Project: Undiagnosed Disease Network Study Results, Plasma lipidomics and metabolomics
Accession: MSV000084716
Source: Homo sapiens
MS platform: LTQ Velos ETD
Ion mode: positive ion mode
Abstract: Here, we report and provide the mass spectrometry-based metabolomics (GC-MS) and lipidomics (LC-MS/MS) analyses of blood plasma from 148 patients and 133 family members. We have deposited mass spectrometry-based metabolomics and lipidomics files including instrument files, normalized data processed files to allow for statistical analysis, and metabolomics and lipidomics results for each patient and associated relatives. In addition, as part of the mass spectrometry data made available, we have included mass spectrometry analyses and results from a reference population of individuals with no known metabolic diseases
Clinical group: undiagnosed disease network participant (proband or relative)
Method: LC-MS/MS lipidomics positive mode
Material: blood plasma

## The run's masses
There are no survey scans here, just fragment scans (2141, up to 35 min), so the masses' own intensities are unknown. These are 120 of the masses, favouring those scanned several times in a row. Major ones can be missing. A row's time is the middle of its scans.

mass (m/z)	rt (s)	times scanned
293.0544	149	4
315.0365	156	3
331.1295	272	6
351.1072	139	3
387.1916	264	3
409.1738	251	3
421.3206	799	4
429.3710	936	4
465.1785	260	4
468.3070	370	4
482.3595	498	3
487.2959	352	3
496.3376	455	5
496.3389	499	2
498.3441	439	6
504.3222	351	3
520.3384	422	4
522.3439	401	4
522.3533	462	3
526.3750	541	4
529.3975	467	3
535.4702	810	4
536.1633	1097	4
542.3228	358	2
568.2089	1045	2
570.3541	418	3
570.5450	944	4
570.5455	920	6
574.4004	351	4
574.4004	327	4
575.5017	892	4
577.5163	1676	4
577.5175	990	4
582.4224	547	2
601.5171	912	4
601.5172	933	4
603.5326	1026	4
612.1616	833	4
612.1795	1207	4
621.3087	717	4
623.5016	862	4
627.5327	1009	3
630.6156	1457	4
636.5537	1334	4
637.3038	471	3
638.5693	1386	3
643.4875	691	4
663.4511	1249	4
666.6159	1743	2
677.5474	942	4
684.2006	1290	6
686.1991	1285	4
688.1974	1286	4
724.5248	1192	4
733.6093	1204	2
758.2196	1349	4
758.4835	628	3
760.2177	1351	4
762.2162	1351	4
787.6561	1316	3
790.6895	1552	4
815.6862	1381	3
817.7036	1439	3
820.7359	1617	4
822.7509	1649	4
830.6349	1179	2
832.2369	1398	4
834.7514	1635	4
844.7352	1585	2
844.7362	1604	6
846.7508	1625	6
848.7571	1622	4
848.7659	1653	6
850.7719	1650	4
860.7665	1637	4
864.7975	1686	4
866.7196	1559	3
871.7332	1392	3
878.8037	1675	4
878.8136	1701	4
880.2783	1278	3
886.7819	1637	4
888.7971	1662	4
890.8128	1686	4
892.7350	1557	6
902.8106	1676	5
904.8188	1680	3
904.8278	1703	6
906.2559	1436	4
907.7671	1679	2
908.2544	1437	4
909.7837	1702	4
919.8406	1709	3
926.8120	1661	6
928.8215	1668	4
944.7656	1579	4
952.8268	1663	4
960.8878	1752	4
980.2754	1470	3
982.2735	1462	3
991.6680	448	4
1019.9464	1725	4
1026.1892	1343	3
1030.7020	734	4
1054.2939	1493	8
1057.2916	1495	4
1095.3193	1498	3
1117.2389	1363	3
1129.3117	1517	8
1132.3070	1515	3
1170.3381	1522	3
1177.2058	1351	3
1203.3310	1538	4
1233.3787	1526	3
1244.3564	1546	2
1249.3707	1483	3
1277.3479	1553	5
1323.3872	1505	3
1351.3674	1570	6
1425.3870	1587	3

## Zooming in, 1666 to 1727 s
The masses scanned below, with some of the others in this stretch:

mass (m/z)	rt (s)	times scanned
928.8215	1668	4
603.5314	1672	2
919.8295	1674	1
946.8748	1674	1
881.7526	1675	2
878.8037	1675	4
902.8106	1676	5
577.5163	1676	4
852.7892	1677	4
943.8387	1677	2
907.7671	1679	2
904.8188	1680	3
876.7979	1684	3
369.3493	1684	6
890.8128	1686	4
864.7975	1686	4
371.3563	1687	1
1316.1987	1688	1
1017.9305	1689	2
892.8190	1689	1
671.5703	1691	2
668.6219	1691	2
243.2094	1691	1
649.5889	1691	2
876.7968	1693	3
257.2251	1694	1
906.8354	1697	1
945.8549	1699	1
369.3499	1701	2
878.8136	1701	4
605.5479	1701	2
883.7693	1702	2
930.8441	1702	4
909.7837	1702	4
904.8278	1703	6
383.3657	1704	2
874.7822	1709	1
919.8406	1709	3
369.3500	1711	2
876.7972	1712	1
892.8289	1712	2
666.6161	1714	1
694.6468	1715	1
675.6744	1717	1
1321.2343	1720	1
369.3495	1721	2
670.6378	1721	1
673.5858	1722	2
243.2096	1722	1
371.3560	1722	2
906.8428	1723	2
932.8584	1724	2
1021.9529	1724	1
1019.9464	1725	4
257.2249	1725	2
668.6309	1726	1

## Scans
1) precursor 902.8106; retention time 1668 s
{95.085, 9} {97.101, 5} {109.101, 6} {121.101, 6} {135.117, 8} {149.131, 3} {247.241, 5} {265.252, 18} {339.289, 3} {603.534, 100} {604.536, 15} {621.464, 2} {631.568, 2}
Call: [M+NH4]+ of TG 54:3, C57H104O6 (rule-based lipid annotation).
Peak formulas, by exact mass:
- 95.085 C7H11+
- 97.101 C7H13+
- 109.101 C8H13+
- 121.101 C9H13+
- 135.117 C10H15+
- 247.241 C18H31+
- 265.252 C18H33O+
- 603.534 C39H71O4+

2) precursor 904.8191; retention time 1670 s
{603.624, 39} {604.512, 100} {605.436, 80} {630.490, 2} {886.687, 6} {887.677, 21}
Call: Tentative composition C57H108NO6+. What was isolated is the M+2 isotope of that ion.

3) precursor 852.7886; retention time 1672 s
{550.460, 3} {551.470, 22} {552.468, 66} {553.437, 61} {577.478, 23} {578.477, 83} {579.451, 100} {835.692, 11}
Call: Tentative composition C53H104NO6+. What was isolated is the M+2 isotope of that ion.

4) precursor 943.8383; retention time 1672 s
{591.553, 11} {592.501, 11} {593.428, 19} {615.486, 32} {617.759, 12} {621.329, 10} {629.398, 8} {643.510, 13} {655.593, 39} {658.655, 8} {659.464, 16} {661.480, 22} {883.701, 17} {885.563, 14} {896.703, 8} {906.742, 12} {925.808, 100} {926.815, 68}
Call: Tentative composition C59H111N2O6+. This ion alone may not settle the call. (p = 0.81).
Peak formulas, by exact mass:
- 615.486 C38H65NO5+•
- 925.808 C59H107NO6+•
- 926.815 C59H108NO6+ (loss of NH3)

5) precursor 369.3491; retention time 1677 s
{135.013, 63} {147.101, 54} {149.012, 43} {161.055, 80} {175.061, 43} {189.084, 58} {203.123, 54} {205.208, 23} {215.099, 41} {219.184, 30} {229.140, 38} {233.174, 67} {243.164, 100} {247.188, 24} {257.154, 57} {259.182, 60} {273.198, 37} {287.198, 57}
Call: Ion formula C27H45+; adduct and structure open. This scan alone may not settle the call. Some main peaks are unassigned, so the spectrum may be mixed.

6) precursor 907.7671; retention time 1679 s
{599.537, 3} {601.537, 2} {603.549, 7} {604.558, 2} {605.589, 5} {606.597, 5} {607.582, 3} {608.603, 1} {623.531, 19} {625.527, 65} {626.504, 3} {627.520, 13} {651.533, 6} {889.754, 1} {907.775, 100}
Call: Elutes with scan 1, and the two masses fit one molecule, C57H104O6, as [M+NH4]+ there and [M+Na]+ here. The ion is then C57H104NaO6+.

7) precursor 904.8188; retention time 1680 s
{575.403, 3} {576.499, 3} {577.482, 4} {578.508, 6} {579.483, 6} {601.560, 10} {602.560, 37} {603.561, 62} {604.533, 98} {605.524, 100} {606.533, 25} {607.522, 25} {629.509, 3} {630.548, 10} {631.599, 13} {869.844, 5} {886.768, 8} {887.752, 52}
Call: Tentative composition C57H108NO6+. What was isolated is the M+2 isotope of that ion.

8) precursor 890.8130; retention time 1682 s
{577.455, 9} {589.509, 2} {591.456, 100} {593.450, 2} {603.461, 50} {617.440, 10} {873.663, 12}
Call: Tentative composition C56H108NO6+. Some main peaks are unassigned, so the spectrum may be mixed.

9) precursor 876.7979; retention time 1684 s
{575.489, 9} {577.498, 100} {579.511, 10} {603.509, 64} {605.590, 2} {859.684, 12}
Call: Tentative composition C55H106NO6+. Some main peaks are unassigned, so the spectrum may be mixed.

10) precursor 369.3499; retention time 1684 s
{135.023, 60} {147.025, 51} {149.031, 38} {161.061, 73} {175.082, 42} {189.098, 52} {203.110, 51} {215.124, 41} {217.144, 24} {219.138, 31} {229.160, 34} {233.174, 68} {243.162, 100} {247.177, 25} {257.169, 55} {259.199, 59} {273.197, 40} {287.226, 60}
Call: Ion formula C27H45+; adduct and structure open. This scan alone may not settle the call. Some main peaks are unassigned, so the spectrum may be mixed.

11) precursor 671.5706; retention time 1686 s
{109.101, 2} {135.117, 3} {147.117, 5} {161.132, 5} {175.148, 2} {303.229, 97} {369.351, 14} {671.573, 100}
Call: CE 18:2, C45H76O2, [M+Na]+ (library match). Double-bond position and branching are not determined. Class: cholesteryl ester.
Peak formulas, by exact mass:
- 161.132 C12H17+
- 303.229 C18H32NaO2+
- 369.351 C27H45+
- 671.573 precursor

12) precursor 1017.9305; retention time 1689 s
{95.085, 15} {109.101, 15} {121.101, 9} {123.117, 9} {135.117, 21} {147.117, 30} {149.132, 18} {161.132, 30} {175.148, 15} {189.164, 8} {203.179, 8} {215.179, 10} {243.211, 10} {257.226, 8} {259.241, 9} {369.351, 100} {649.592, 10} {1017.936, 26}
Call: Fragments with one fitting formula: 161.132 C12H17+, 149.132 C11H17+, 147.117 C11H15+, 135.117 C10H15+, 123.117 C9H15+, 121.101 C9H13+, 109.101 C8H13+, 95.085 C7H11+.

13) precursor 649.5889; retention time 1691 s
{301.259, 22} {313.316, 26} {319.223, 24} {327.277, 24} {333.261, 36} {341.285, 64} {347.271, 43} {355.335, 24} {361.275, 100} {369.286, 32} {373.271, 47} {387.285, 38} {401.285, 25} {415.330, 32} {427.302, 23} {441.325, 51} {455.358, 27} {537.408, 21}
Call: Elutes with scan 11, and the two masses fit one molecule, C45H76O2, as [M+Na]+ there and [M+H]+ here. So this ion is probably C45H77O2+.

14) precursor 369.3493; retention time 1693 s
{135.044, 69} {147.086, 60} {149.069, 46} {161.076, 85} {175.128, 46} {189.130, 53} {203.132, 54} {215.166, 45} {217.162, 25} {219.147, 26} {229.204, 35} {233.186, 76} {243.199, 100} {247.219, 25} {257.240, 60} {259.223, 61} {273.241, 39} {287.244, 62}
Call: Ion formula C27H45+; adduct and structure open. This scan alone may not settle the call. Some main peaks are unassigned, so the spectrum may be mixed.

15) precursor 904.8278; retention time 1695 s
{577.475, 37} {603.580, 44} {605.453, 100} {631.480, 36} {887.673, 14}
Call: Tentative composition C57H110NO6+. Some main peaks are unassigned, so the spectrum may be mixed.

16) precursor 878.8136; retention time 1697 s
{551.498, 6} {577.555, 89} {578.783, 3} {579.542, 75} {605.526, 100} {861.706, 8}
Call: Tentative composition C55H108NO6+.

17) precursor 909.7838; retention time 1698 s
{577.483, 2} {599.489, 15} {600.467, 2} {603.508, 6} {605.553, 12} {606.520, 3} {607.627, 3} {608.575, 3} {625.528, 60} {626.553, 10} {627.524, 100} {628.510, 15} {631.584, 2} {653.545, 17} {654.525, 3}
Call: Ion formula C57H106NaO6+; adduct and structure open. This scan alone may not settle the call.

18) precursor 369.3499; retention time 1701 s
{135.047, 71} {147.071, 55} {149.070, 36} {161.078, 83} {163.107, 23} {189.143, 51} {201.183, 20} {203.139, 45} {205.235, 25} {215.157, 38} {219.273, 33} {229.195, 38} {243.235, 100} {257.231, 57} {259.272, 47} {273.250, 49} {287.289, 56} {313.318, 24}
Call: Tentative composition C27H45+. This scan alone may not settle the call. Some main peaks are unassigned, so the spectrum may be mixed.

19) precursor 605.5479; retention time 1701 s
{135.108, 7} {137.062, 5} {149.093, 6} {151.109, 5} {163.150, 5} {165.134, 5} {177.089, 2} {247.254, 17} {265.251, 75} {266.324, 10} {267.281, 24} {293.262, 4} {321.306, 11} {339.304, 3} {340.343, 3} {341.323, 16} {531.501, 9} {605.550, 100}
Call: Tentative composition C39H73O4+.

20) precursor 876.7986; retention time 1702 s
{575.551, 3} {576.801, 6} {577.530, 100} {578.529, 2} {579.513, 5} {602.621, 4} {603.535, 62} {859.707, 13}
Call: Ion formula C55H106NO6+; adduct and structure open.

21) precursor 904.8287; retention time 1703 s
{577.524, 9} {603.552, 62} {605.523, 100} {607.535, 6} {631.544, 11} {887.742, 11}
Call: Tentative composition C57H110NO6+. Some main peaks are unassigned, so the spectrum may be mixed.

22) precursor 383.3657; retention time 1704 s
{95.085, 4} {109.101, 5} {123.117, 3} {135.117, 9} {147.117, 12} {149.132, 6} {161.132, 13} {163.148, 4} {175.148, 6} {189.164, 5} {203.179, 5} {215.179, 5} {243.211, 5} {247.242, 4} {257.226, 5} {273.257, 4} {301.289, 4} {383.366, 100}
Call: Ion formula C28H47+; adduct and structure open. (p = 1.00). Likely class: Steroids and steroid derivatives.
Peak formulas, by exact mass:
- 95.085 C7H11+
- 109.101 C8H13+
- 123.117 C9H15+
- 135.117 C10H15+
- 147.117 C11H15+
- 149.132 C11H17+
- 161.132 C12H17+
- 163.148 C12H19+
- 175.148 C13H19+
- 189.164 C14H21+ (loss of C14H26)
- 203.179 C15H23+ (loss of C13H24)
- 215.179 C16H23+ (loss of C12H24)
- 243.211 C18H27+ (loss of C10H20)
- 247.242 C18H31+ (loss of C10H16)
- 257.226 C19H29+ (loss of C9H18)
- 273.257 C20H33+ (loss of C8H14)
- 301.289 C22H37+ (loss of C6H10)
- 383.366 precursor

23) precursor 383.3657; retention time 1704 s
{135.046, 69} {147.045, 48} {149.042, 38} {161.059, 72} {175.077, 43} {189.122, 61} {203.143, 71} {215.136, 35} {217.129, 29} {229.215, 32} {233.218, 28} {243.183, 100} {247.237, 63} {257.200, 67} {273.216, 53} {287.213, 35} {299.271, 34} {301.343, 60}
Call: Ion formula C28H47+; adduct and structure open. This scan alone may not settle the call. Some main peaks are unassigned, so the spectrum may be mixed.

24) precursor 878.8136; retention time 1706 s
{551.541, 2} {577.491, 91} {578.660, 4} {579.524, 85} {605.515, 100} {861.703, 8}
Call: Tentative composition C55H108NO6+. This scan alone may not settle the call. Some main peaks are unassigned, so the spectrum may be mixed.

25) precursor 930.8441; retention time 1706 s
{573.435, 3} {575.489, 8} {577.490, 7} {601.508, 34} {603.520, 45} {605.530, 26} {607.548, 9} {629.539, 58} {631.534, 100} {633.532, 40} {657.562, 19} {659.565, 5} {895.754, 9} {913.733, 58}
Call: Tentative composition C59H112NO6+.

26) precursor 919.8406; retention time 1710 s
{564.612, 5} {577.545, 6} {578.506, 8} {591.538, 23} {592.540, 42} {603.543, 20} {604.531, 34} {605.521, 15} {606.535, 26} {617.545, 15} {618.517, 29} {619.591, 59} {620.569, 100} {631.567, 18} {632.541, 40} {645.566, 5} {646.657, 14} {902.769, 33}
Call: Tentative composition C57H111N2O6+. This ion alone may not settle the call.

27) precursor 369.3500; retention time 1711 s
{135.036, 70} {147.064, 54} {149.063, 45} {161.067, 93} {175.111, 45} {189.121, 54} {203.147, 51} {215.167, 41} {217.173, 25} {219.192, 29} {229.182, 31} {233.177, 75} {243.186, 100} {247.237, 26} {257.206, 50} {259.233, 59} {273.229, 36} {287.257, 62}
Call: Tentative composition C27H45+. This scan alone may not settle the call. Some main peaks are unassigned, so the spectrum may be mixed.

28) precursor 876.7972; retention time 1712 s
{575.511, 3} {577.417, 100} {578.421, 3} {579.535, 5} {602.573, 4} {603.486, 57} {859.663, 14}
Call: Tentative composition C55H106NO6+. Some main peaks are unassigned, so the spectrum may be mixed.

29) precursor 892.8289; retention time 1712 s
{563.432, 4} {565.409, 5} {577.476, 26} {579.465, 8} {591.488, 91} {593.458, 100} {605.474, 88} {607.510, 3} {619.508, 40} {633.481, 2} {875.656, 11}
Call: Tentative composition C56H110NO6+. Some main peaks are unassigned, so the spectrum may be mixed.

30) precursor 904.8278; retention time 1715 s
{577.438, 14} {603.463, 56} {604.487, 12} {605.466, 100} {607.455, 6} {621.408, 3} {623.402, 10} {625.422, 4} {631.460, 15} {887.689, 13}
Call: Ion formula C57H110NO6+; adduct and structure open. This scan alone may not settle the call. Some main peaks are unassigned, so the spectrum may be mixed.

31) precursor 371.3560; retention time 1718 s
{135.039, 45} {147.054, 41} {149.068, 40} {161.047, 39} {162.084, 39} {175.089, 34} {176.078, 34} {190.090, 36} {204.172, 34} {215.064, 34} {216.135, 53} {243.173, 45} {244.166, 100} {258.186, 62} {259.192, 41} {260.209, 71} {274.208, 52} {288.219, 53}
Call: Tentative composition C27H45+. What was isolated is the M+2 isotope of that ion.

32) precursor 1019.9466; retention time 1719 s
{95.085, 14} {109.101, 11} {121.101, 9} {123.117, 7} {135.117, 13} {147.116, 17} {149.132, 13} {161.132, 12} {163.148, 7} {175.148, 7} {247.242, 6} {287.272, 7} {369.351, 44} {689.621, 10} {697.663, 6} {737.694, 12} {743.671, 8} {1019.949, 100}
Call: C72H123O2+; most likely C72H122O2 as [M+H]+. No structure assigned. This scan alone may not settle the call. (p = 0.70).
Peak formulas, by exact mass:
- 95.085 C7H11+
- 109.101 C8H13+
- 121.101 C9H13+
- 123.117 C9H15+
- 135.117 C10H15+
- 147.116 C11H15+
- 149.132 C11H17+
- 161.132 C12H17+
- 163.148 C12H19+
- 175.148 C13H19+
- 247.242 C18H31+
- 287.272 C21H35+
- 369.351 C27H45+
- 689.621 C48H81O2+
- 697.663 C51H85+
- 737.694 C54H89+
- 743.671 C52H87O2+
- 1019.949 precursor
Chance of each structure for C72H122O2 [M+H]+:
- CC(C)CCCC(C)C1CCC2C3CC=C4CC(CCCCCCCCC=CCCCCCCCC(=O)OC5CCC6(C)C(=CCC7C6CCC6(C)C(C(C)CCCC(C)C)CCC76)C5)CCC4(C)C3CCC12C: 0.25
- other: 0.75

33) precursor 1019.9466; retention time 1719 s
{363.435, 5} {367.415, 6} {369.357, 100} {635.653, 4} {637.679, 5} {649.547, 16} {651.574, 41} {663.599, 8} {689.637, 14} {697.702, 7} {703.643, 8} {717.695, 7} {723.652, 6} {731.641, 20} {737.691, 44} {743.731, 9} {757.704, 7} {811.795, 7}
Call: Tentative composition C72H123O2+. This scan alone may not settle the call. Some main peaks are unassigned, so the spectrum may be mixed.

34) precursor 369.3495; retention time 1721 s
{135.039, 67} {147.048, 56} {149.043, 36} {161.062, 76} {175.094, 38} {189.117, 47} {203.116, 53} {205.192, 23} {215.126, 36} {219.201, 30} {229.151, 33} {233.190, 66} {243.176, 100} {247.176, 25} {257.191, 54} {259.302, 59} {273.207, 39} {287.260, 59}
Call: Tentative composition C27H45+. This scan alone may not settle the call. Some main peaks are unassigned, so the spectrum may be mixed.

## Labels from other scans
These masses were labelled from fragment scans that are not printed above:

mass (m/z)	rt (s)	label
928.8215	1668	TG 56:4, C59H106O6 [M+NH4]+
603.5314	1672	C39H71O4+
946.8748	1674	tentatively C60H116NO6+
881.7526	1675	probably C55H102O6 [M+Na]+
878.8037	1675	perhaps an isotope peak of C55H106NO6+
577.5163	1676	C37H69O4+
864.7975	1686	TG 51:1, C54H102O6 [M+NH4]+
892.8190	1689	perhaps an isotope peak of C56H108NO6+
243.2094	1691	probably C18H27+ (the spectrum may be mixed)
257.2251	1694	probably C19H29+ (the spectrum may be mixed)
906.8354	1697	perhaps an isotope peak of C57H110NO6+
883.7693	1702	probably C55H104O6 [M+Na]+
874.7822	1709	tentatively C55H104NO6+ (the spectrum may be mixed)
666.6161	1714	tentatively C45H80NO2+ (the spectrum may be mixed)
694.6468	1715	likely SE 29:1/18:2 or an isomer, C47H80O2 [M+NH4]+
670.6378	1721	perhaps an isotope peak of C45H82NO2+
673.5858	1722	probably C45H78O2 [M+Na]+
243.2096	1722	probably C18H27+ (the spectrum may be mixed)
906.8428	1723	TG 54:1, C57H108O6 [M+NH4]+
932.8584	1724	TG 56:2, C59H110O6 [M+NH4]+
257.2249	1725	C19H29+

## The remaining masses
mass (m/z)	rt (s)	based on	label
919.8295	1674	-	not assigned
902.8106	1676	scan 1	TG 54:3, C57H104O6 [M+NH4]+
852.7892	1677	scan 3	perhaps an isotope peak of C53H104NO6+
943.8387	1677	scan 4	tentatively C59H111N2O6+
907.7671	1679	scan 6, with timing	probably [M+Na]+ of the molecule that gives 902.8106 (TG 54:3)
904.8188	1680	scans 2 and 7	perhaps an isotope peak of C57H108NO6+
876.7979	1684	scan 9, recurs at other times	tentatively C55H106NO6+ (the spectrum may be mixed) (perhaps background, or a peak's tail)
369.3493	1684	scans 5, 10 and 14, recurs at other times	probably C27H45+ (the spectrum may be mixed) (perhaps background, or a peak's tail)
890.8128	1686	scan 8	tentatively C56H108NO6+ (the spectrum may be mixed)
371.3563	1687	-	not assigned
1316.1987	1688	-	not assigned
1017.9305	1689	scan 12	not assigned
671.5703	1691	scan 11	putatively CE 18:2, C45H76O2 [M+Na]+
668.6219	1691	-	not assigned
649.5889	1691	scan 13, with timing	probably [M+H]+ of the molecule that gives 671.5703 (putatively CE 18:2)
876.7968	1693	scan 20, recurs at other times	probably C55H106NO6+ (perhaps background, or a peak's tail)
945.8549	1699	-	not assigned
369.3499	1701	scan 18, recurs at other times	tentatively C27H45+ (the spectrum may be mixed) (perhaps background, or a peak's tail)
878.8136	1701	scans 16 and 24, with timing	probably [M+NH4]+ of the molecule that gives 883.7693 (C55H104O6)
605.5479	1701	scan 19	tentatively C39H73O4+
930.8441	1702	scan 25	tentatively C59H112NO6+
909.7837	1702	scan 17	probably C57H106NaO6+
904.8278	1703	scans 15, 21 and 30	tentatively C57H110NO6+ (the spectrum may be mixed)
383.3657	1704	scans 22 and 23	C28H47+
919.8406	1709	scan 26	tentatively C57H111N2O6+
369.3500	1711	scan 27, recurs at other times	tentatively C27H45+ (the spectrum may be mixed) (perhaps background, or a peak's tail)
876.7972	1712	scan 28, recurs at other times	tentatively C55H106NO6+ (the spectrum may be mixed) (perhaps background, or a peak's tail)
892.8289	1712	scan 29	tentatively C56H110NO6+ (the spectrum may be mixed)
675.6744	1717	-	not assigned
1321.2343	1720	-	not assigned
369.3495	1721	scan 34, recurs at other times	tentatively C27H45+ (the spectrum may be mixed) (perhaps background, or a peak's tail)
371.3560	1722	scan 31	perhaps an isotope peak of C27H45+
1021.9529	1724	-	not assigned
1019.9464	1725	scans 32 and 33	probably C72H122O2 [M+H]+
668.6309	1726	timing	probably [M+NH4]+ of the molecule that gives 673.5858 (C45H78O2)

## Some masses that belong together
- At 1676 s, 2 masses probably come from one molecule, TG 54:3 (C57H104O6): 902.8106 [M+NH4]+ and 907.7671 [M+Na]+.
- At 1691 s, 2 masses probably come from one molecule, putatively CE 18:2 (C45H76O2): 671.5703 [M+Na]+ and 649.5889 [M+H]+.
- At 1702 s, 2 masses probably come from one molecule, C55H104O6: 883.7693 [M+Na]+ and 878.8136 [M+NH4]+.
- At 1722 s, 2 masses probably come from one molecule, C45H78O2: 673.5858 [M+Na]+ and 668.6309 [M+NH4]+.